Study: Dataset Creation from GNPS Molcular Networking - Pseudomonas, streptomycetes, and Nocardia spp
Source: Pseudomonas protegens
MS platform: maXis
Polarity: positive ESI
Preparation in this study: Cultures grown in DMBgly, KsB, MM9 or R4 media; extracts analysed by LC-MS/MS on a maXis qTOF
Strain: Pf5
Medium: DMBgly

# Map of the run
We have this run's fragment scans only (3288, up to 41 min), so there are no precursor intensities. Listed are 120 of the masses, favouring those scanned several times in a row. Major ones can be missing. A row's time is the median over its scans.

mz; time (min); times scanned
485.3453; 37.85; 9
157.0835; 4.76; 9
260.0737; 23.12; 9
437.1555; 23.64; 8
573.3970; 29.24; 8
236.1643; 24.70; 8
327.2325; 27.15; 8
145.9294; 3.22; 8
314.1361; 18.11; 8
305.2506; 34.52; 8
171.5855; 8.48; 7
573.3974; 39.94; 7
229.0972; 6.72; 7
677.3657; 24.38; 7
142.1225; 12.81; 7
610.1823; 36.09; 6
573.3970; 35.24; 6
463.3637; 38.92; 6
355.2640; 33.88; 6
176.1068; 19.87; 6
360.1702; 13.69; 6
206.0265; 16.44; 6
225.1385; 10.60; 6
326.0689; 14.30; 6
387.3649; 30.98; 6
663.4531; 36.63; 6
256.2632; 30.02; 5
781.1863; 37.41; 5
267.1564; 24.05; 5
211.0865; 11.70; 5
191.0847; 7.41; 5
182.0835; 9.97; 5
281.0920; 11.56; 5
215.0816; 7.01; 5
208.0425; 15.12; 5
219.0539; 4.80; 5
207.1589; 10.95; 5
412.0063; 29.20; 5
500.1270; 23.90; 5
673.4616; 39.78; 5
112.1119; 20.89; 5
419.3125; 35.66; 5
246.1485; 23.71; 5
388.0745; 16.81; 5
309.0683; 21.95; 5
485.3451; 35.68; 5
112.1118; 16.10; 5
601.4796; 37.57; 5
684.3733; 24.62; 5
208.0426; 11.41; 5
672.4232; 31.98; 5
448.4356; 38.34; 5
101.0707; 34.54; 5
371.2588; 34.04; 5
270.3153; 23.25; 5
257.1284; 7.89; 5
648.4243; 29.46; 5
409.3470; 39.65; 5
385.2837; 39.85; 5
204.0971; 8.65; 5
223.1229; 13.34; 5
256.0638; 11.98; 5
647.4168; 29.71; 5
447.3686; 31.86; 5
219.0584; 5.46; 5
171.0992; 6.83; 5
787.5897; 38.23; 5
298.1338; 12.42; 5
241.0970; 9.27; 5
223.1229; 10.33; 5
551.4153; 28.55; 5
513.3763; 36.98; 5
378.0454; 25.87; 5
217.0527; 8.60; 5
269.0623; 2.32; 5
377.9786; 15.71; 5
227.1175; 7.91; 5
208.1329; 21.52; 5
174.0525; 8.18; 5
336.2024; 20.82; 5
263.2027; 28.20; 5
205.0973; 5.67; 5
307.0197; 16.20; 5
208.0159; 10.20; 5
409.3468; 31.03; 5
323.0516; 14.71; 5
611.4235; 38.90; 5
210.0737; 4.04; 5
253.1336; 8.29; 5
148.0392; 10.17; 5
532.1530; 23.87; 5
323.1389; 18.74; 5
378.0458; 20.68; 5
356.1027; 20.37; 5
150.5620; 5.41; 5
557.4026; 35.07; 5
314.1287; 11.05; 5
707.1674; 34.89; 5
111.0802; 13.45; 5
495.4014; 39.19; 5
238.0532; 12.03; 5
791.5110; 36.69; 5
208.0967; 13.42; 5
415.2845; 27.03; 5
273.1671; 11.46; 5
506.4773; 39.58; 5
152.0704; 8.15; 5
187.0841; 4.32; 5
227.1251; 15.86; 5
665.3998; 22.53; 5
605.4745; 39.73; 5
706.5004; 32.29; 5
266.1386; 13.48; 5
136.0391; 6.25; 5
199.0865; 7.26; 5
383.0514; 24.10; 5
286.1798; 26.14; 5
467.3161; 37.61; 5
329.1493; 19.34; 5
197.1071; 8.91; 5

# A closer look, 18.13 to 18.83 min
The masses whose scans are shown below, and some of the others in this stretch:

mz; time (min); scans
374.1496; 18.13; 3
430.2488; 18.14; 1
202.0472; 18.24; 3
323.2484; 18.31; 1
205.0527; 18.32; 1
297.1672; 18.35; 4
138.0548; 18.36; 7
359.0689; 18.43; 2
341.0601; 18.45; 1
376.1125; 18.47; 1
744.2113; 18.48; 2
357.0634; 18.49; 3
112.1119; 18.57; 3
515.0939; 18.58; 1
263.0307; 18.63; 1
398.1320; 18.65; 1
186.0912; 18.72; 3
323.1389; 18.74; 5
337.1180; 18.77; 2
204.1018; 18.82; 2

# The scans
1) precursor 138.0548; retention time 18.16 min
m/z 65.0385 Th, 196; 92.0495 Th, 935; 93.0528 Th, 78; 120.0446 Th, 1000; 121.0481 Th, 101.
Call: The ion is C7H8NO2+. Confidence 1.00. Class: Benzene and substituted derivatives.
Peak assignments:
m/z 65.0385 C5H5+ (C2H3NO2 lost)
m/z 92.0495 C6H6N+ (CH2O2 lost)
m/z 120.0446 C7H6NO+ (H2O lost)

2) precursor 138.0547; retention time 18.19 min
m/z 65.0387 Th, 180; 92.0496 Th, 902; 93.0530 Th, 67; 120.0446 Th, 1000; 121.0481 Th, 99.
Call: The ion is C7H8NO2+. Confidence 1.00. Class: Benzene and substituted derivatives.
Peak assignments:
m/z 65.0387 C5H5+ (C2H3NO2 lost)
m/z 92.0496 C6H6N+ (CH2O2 lost)
m/z 120.0446 C7H6NO+ (H2O lost)

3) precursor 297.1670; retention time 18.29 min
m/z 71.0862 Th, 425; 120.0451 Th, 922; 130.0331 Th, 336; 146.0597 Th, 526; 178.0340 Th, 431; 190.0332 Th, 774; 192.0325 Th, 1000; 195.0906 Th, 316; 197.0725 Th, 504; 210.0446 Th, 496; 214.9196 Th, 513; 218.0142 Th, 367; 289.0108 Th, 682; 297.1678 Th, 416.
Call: The ion is C14H26NaO5+. Another ion of the same compound would help confirm this. Some main peaks are unassigned, so the spectrum may be mixed.

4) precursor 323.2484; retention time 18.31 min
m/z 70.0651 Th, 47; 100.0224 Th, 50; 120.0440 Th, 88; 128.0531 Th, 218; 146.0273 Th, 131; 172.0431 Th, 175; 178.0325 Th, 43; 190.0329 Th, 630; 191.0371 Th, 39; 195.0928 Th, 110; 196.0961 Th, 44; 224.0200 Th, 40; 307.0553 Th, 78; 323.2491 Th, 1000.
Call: By mass alone: 70.0651 C4H8N+.

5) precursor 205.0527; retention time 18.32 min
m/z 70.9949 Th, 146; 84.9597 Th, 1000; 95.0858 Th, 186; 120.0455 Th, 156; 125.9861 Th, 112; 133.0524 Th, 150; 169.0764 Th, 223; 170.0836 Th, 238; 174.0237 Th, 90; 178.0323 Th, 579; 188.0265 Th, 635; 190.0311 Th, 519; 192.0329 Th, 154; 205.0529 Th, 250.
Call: Mass differences fit NH3 to 188.0265, HCl to 169.0764. By mass alone: 95.0858 C7H11+.

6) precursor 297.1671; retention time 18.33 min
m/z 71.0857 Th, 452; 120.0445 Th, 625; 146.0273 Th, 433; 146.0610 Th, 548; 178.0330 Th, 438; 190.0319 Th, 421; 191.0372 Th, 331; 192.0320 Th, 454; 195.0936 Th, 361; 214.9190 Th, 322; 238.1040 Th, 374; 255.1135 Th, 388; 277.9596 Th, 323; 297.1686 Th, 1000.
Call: The ion is C14H26NaO5+. Another ion of the same compound would help confirm this. Some main peaks are unassigned, so the spectrum may be mixed.

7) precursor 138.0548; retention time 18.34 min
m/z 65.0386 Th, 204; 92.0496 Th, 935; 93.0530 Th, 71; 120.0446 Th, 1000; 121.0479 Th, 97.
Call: The ion is C7H8NO2+. Confidence 1.00. Class: Benzene and substituted derivatives.
Peak assignments:
m/z 65.0386 C5H5+ (C2H3NO2 lost)
m/z 92.0496 C6H6N+ (CH2O2 lost)
m/z 120.0446 C7H6NO+ (H2O lost)

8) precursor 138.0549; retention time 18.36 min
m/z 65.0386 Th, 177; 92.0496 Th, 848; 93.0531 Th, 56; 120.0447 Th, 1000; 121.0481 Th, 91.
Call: The ion is C7H8NO2+. Confidence 1.00. Class: Benzene and substituted derivatives.
Peak assignments:
m/z 65.0386 C5H5+ (C2H3NO2 lost)
m/z 92.0496 C6H6N+ (CH2O2 lost)
m/z 120.0447 C7H6NO+ (H2O lost)

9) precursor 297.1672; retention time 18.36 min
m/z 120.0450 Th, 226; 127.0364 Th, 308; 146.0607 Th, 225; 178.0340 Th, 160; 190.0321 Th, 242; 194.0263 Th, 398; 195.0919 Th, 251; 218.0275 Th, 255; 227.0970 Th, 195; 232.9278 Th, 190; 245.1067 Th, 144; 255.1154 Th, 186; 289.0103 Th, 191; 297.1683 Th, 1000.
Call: The ion is C14H26NaO5+. Another ion of the same compound would help confirm this. Some main peaks are unassigned, so the spectrum may be mixed.

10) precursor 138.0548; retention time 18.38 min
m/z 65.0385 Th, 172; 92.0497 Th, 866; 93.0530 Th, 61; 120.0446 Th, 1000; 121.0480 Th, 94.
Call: The ion is C7H8NO2+. Confidence 1.00. Class: Benzene and substituted derivatives.
Peak assignments:
m/z 65.0385 C5H5+ (C2H3NO2 lost)
m/z 92.0497 C6H6N+ (CH2O2 lost)
m/z 120.0446 C7H6NO+ (H2O lost)

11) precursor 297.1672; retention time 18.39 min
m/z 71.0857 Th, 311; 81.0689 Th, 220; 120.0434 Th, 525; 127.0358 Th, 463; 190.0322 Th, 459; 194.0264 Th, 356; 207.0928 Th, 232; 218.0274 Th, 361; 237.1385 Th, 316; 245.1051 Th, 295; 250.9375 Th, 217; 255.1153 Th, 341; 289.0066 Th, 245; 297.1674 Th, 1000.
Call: The ion is C14H26NaO5+. Another ion of the same compound would help confirm this. Some main peaks are unassigned, so the spectrum may be mixed.

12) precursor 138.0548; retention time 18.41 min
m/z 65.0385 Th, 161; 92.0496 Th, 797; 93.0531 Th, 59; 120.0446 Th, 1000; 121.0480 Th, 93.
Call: The ion is C7H8NO2+. Confidence 1.00.
Peak assignments:
m/z 65.0385 C5H5+ (C2H3NO2 lost)
m/z 92.0496 C6H6N+ (CH2O2 lost)
m/z 120.0446 C7H6NO+ (H2O lost)

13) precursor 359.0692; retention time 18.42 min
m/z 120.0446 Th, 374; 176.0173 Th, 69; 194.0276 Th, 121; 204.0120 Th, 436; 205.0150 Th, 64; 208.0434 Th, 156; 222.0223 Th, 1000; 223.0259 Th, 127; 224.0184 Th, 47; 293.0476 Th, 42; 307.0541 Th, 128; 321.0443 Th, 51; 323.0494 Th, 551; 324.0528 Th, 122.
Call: Ion C17H15N2O5S+, likely [M+H]+ of C17H14N2O5S; structure open. Confidence 0.80. Class: Benzene and substituted derivatives.
Peak assignments:
m/z 120.0446 C7H6NO+
m/z 176.0173 C9H6NOS+ (C8H9NO4 lost)
m/z 194.0276 C9H8NO2S+ (C8H7NO3 lost)
m/z 204.0120 C10H6NO2S+ (C7H9NO3 lost)
m/z 208.0434 C10H10NO2S+ (C7H5NO3 lost)
m/z 222.0223 C10H8NO3S+ (C7H7NO2 lost)
m/z 293.0476 C14H13O5S+ (C3H2N2 lost)
m/z 323.0494 C17H11N2O3S+ (2 H2O lost)

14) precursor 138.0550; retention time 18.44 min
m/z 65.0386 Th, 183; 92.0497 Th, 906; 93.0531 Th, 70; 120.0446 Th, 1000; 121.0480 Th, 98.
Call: The ion is C7H8NO2+. Confidence 1.00. Class: Benzene and substituted derivatives.
Peak assignments:
m/z 65.0386 C5H5+ (C2H3NO2 lost)
m/z 92.0497 C6H6N+ (CH2O2 lost)
m/z 120.0446 C7H6NO+ (H2O lost)

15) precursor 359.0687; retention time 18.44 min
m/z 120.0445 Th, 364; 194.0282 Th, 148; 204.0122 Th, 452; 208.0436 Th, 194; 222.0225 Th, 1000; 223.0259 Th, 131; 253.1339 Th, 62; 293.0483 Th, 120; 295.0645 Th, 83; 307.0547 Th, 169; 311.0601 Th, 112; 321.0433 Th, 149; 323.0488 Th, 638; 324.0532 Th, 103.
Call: Ion C17H15N2O5S+, likely [M+H]+ of C17H14N2O5S; structure open. Confidence 0.78. Class: Benzene and substituted derivatives.
Peak assignments:
m/z 120.0445 C7H6NO+
m/z 194.0282 C9H8NO2S+ (C8H7NO3 lost)
m/z 204.0122 C10H6NO2S+ (C7H9NO3 lost)
m/z 208.0436 C10H10NO2S+ (C7H5NO3 lost)
m/z 222.0225 C10H8NO3S+ (C7H7NO2 lost)
m/z 293.0483 C14H13O5S+ (C3H2N2 lost)
m/z 323.0488 C17H11N2O3S+ (2 H2O lost)

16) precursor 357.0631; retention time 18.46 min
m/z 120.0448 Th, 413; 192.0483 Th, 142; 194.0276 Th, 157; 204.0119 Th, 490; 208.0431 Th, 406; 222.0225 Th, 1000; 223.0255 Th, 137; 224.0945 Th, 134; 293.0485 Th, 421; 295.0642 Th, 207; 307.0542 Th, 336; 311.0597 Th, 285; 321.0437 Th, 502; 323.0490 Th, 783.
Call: Ion C18H14ClN2O4+, likely [M+H]+ of C18H13ClN2O4; structure open. Confidence 0.99.
Peak assignments:
m/z 120.0448 C7H6NO+
m/z 222.0225 C15H7Cl+•
m/z 224.0945 C14H12N2O+•
m/z 293.0485 C17H10ClN2O+ (CH2O2 + H2O lost)
m/z 295.0642 C17H12ClN2O+ (CH2O3 lost)
m/z 311.0597 C17H12ClN2O2+ (CH2O2 lost)
m/z 321.0437 C18H10ClN2O2+ (2 H2O lost)

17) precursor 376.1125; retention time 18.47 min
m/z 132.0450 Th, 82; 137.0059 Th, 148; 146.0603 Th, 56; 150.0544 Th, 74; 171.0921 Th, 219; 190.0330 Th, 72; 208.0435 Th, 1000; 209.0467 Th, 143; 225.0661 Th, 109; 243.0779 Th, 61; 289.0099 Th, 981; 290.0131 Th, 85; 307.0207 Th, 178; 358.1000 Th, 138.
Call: Ranked ion formulas (unconfirmed): C15H20F2N3O4S+, score 0.46. By mass alone: 171.0921 C11H11N2+.

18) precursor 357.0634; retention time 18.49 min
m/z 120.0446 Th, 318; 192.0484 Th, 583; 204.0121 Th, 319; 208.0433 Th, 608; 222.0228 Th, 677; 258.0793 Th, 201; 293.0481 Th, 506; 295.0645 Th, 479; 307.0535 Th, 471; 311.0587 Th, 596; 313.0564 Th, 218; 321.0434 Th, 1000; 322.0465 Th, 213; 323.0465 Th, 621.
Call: Ion C18H14ClN2O4+, likely [M+H]+ of C18H13ClN2O4; structure open. Confidence 0.99.
Peak assignments:
m/z 120.0446 C7H6NO+
m/z 222.0228 C15H7Cl+•
m/z 258.0793 C17H10N2O+•
m/z 293.0481 C17H10ClN2O+ (CH2O2 + H2O lost)
m/z 295.0645 C17H12ClN2O+ (CH2O3 lost)
m/z 311.0587 C17H12ClN2O2+ (CH2O2 lost)
m/z 321.0434 C18H10ClN2O2+ (2 H2O lost)

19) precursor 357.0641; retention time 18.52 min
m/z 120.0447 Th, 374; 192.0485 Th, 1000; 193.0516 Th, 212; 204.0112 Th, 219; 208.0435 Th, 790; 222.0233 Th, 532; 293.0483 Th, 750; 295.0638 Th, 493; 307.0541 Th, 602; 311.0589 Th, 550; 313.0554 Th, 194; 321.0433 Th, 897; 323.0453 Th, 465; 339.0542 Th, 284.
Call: Ion C18H14ClN2O4+, likely [M+H]+ of C18H13ClN2O4; structure open.

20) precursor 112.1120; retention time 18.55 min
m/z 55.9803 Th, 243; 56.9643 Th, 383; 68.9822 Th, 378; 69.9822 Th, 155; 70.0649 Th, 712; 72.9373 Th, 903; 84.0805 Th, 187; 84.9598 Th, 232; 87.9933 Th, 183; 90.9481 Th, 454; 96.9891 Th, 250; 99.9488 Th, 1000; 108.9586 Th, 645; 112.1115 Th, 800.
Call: The ion is C7H14N+. Some main peaks are unassigned, so the spectrum may be mixed.

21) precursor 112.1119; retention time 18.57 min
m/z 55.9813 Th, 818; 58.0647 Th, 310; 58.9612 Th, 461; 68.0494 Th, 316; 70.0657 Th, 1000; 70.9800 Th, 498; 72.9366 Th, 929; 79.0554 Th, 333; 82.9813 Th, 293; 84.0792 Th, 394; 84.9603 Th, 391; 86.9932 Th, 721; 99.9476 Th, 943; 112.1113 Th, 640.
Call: Ion C7H14N+, likely [M+H]+ of C7H13N; structure open. Some main peaks are unassigned, so the spectrum may be mixed.

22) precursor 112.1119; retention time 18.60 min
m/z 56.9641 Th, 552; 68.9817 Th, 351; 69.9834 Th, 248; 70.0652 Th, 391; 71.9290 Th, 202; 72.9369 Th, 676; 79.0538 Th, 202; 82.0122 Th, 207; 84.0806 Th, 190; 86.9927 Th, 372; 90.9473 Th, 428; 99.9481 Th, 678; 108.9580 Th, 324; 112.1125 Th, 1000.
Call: Ion C7H14N+, likely [M+H]+ of C7H13N; structure open. Some main peaks are unassigned, so the spectrum may be mixed.

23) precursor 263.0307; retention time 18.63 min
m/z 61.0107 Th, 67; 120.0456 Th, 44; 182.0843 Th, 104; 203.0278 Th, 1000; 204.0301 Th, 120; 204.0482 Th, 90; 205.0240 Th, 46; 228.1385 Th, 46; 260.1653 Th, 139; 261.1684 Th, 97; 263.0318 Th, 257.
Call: Ranked ion formulas (unconfirmed): C12H11N2OS2+, score 0.15.

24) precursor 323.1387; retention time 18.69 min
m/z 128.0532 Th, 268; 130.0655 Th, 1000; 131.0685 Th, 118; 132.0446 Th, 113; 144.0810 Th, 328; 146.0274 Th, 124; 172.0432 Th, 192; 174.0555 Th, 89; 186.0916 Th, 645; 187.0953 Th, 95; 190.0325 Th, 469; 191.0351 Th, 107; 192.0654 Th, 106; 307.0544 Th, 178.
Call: Ion C19H19N2O3+, likely [M+H]+ of C19H18N2O3; structure open. Confidence 0.97.
Peak assignments:
m/z 130.0655 C9H8N+ (C10H11NO3 lost)
m/z 132.0446 C8H6NO+ (C11H13NO2 lost)
m/z 144.0810 C10H10N+ (C9H9NO3 lost)
m/z 174.0555 C10H8NO2+ (C9H11NO lost)
m/z 186.0916 C12H12NO+ (C7H7NO2 lost)
m/z 192.0654 C10H10NO3+ (C9H9N lost)

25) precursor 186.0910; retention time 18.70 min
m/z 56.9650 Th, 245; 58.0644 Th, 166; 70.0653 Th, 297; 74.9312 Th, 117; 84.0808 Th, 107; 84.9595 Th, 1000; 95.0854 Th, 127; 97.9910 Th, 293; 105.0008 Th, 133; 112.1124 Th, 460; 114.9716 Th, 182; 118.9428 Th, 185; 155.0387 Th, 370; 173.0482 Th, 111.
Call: Ion formula probably C12H12NO+. May be an in-source fragment. Some main peaks are unassigned, so the spectrum may be mixed.

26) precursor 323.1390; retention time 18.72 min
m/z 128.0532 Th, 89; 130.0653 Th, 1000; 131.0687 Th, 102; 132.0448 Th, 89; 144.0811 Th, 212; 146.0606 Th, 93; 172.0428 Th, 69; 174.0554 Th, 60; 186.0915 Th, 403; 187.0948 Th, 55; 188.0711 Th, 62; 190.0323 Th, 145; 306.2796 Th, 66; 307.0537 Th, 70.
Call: Ion C19H19N2O3+, likely [M+H]+ of C19H18N2O3; structure open. Confidence 0.98.
Peak assignments:
m/z 130.0653 C9H8N+ (C10H11NO3 lost)
m/z 132.0448 C8H6NO+ (C11H13NO2 lost)
m/z 144.0811 C10H10N+ (C9H9NO3 lost)
m/z 146.0606 C9H8NO+ (C10H11NO2 lost)
m/z 174.0554 C10H8NO2+ (C9H11NO lost)
m/z 186.0915 C12H12NO+ (C7H7NO2 lost)
m/z 188.0711 C11H10NO2+ (C8H9NO lost)

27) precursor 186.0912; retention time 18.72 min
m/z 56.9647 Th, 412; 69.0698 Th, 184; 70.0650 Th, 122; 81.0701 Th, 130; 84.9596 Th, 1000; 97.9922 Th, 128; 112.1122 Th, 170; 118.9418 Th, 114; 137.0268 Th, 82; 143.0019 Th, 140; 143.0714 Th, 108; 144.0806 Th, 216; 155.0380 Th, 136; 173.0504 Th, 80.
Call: Ion formula probably C12H12NO+. Another ion of the same compound would help confirm this. Some main peaks are unassigned, so the spectrum may be mixed.

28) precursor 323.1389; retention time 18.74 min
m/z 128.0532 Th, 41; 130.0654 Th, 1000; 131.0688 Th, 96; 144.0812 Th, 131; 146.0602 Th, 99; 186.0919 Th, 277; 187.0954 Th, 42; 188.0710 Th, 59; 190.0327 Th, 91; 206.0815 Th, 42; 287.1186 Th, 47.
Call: Ion C19H19N2O3+, likely [M+H]+ of C19H18N2O3; structure open. Confidence 0.98.
Peak assignments:
m/z 130.0654 C9H8N+ (C10H11NO3 lost)
m/z 144.0812 C10H10N+ (C9H9NO3 lost)
m/z 146.0602 C9H8NO+ (C10H11NO2 lost)
m/z 186.0919 C12H12NO+ (C7H7NO2 lost)
m/z 188.0710 C11H10NO2+ (C8H9NO lost)
m/z 206.0815 C11H12NO3+ (C8H7N lost)
m/z 287.1186 C19H15N2O+ (2 H2O lost)

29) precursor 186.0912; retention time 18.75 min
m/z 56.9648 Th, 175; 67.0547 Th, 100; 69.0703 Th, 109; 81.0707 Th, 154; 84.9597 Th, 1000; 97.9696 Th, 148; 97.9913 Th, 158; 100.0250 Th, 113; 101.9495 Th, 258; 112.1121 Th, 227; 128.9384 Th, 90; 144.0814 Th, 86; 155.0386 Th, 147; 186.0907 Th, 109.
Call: Ion formula probably C12H12NO+. Another ion of the same compound would help confirm this. Some main peaks are unassigned, so the spectrum may be mixed.

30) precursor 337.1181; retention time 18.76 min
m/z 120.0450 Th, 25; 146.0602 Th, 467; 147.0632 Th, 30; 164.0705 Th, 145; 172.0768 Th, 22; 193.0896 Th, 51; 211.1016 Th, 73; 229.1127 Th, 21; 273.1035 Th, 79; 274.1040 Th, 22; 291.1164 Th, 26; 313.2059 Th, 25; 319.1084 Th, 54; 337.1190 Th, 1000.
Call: Ion formula probably C19H17N2O4+. Confidence 0.63.
Peak assignments:
m/z 120.0450 C7H6NO+
m/z 146.0602 C9H8NO+ (C10H9NO3 lost)
m/z 164.0705 C9H10NO2+ (C10H7NO2 lost)
m/z 172.0768 C11H10NO+ (C8H7NO3 lost)
m/z 193.0896 C14H11N+•
m/z 273.1035 C18H13N2O+ (CH2O2 + H2O lost)
m/z 319.1084 C19H15N2O3+ (H2O lost)
m/z 337.1190 precursor

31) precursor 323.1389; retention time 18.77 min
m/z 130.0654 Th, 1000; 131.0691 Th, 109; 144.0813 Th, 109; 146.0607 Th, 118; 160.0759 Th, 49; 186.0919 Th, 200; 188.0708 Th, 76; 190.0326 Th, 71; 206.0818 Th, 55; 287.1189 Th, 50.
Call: Ion C19H19N2O3+, likely [M+H]+ of C19H18N2O3; structure open. Confidence 0.97.
Peak assignments:
m/z 130.0654 C9H8N+ (C10H11NO3 lost)
m/z 144.0813 C10H10N+ (C9H9NO3 lost)
m/z 146.0607 C9H8NO+ (C10H11NO2 lost)
m/z 160.0759 C10H10NO+ (C9H9NO2 lost)
m/z 186.0919 C12H12NO+ (C7H7NO2 lost)
m/z 188.0708 C11H10NO2+ (C8H9NO lost)
m/z 206.0818 C11H12NO3+ (C8H7N lost)
m/z 287.1189 C19H15N2O+ (2 H2O lost)

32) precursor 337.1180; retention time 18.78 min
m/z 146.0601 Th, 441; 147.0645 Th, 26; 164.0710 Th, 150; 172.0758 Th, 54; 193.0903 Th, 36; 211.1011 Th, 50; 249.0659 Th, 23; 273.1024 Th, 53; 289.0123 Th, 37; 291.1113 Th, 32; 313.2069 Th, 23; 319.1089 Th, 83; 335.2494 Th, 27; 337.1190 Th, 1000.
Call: Ion formula probably C19H17N2O4+. Confidence 0.63.
Peak assignments:
m/z 146.0601 C9H8NO+ (C10H9NO3 lost)
m/z 164.0710 C9H10NO2+ (C10H7NO2 lost)
m/z 172.0758 C11H10NO+ (C8H7NO3 lost)
m/z 249.0659 C15H9N2O2+ (C4H8O2 lost)
m/z 273.1024 C18H13N2O+ (CH2O2 + H2O lost)
m/z 319.1089 C19H15N2O3+ (H2O lost)
m/z 337.1190 precursor

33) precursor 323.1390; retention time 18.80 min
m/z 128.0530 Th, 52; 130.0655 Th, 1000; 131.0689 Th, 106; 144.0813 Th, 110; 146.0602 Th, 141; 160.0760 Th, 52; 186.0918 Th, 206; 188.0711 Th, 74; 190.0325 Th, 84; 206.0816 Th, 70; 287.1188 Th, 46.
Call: Ion C19H19N2O3+, likely [M+H]+ of C19H18N2O3; structure open. Confidence 0.97.
Peak assignments:
m/z 130.0655 C9H8N+ (C10H11NO3 lost)
m/z 144.0813 C10H10N+ (C9H9NO3 lost)
m/z 146.0602 C9H8NO+ (C10H11NO2 lost)
m/z 160.0760 C10H10NO+ (C9H9NO2 lost)
m/z 186.0918 C12H12NO+ (C7H7NO2 lost)
m/z 188.0711 C11H10NO2+ (C8H9NO lost)
m/z 206.0816 C11H12NO3+ (C8H7N lost)
m/z 287.1188 C19H15N2O+ (2 H2O lost)

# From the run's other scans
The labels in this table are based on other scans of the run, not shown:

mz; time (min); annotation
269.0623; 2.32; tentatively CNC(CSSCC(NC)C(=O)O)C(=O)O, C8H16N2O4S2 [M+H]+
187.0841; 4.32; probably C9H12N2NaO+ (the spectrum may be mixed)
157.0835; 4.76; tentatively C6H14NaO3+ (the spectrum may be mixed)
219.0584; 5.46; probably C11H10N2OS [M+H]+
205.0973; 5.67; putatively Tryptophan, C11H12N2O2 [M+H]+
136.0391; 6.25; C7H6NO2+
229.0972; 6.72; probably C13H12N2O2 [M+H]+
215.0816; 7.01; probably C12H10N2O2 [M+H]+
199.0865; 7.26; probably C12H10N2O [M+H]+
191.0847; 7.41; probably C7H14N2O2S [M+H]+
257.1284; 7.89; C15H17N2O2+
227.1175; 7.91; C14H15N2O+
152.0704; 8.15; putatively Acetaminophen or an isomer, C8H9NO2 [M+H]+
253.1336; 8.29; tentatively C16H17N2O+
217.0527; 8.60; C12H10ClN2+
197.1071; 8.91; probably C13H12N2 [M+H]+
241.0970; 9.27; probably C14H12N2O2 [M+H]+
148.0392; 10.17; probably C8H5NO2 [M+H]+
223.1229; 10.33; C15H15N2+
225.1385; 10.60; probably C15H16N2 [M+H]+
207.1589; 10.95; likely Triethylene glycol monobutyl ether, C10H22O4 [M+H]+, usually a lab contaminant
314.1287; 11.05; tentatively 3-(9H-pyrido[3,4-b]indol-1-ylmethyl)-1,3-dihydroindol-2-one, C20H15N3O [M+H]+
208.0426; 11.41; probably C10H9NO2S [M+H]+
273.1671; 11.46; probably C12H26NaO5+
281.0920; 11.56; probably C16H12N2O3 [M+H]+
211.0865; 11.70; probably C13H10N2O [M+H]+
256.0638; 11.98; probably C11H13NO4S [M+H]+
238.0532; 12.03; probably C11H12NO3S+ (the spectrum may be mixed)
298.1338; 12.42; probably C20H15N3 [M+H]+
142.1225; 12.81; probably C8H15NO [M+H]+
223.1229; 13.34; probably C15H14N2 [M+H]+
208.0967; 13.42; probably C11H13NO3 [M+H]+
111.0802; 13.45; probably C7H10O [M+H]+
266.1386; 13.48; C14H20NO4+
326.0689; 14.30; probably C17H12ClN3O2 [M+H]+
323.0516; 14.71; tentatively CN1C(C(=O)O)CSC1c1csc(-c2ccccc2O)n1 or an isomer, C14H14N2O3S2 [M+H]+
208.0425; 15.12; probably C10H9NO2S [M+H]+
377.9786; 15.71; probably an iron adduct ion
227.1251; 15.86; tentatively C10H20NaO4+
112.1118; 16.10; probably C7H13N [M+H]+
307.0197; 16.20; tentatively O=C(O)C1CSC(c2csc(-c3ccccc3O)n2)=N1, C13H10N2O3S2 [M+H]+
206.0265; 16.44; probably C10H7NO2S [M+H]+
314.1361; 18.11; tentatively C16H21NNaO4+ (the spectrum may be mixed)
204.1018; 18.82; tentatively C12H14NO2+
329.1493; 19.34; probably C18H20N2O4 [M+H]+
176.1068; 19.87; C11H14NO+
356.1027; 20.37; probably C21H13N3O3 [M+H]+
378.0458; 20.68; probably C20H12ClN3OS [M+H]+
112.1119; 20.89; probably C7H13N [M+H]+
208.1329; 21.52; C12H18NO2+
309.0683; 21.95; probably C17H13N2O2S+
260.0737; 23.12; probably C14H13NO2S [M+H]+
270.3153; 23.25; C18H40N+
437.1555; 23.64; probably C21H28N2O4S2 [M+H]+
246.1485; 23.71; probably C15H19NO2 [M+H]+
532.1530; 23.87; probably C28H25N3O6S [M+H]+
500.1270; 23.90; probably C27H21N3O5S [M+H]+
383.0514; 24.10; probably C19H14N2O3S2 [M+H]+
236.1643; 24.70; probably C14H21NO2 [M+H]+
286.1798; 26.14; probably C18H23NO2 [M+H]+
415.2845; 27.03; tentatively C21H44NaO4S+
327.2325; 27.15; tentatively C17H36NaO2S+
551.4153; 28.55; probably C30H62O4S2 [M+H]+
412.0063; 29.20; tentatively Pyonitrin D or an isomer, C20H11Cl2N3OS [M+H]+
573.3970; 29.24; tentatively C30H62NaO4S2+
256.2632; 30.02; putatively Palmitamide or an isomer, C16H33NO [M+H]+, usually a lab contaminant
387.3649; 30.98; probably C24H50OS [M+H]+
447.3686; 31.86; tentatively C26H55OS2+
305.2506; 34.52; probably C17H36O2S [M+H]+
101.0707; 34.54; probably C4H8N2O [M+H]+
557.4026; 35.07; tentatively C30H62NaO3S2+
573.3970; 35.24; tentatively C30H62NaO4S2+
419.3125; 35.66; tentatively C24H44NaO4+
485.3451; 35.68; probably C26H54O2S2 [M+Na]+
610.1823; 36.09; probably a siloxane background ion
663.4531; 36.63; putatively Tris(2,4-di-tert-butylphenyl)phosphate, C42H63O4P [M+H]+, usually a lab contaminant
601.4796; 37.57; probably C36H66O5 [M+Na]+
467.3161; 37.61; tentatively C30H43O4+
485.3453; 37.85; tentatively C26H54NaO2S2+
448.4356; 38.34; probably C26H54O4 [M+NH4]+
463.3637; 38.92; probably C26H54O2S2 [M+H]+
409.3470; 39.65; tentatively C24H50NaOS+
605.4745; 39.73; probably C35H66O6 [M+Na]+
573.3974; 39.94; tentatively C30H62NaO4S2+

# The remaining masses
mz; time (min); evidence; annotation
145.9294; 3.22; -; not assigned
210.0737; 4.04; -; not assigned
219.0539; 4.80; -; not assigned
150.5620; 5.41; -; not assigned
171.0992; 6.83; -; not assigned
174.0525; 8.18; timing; probably [M+Na]+ of the molecule that gives 152.0704 (putatively Acetaminophen or an isomer)
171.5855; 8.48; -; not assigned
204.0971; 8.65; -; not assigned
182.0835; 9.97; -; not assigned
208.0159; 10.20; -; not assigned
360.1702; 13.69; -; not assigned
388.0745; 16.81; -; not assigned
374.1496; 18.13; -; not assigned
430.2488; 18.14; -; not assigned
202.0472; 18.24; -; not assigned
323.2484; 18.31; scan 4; not assigned
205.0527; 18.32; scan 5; not assigned
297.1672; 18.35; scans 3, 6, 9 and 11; probably C14H26NaO5+ (the spectrum may be mixed)
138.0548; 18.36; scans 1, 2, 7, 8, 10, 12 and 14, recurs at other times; C7H8NO2+ (perhaps background, or a peak's tail)
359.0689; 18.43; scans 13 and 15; probably C17H14N2O5S [M+H]+
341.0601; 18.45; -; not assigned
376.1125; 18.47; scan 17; not assigned
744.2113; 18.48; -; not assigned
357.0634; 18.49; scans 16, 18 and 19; probably C18H13ClN2O4 [M+H]+
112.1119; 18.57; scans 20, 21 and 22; probably C7H13N [M+H]+ (the spectrum may be mixed)
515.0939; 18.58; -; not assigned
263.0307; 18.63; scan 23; not assigned
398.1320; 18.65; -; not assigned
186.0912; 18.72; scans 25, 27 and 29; tentatively C12H12NO+ (the spectrum may be mixed)
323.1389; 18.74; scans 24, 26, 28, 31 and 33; probably C19H18N2O3 [M+H]+
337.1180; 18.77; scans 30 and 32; tentatively C19H17N2O4+
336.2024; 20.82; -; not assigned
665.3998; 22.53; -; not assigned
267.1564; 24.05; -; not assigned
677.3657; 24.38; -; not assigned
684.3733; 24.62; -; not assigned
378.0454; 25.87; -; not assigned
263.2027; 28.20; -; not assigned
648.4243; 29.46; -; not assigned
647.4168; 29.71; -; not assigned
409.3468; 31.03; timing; probably [M+Na]+ of the molecule that gives 387.3649 (C24H50OS)
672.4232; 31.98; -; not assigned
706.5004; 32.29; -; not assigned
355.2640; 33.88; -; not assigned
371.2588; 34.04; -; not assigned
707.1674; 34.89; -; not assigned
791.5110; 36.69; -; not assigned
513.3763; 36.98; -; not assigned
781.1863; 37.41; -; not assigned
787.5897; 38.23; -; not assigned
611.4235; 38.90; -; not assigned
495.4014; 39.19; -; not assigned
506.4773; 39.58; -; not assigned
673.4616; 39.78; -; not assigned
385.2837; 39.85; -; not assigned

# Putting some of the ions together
- At 8.15 min, 2 masses probably come from one molecule, putatively Acetaminophen or an isomer (C8H9NO2): 152.0704 [M+H]+ and 174.0525 [M+Na]+.
- At 30.98 min, 2 masses probably come from one molecule, C24H50OS: 387.3649 [M+H]+ and 409.3468 [M+Na]+.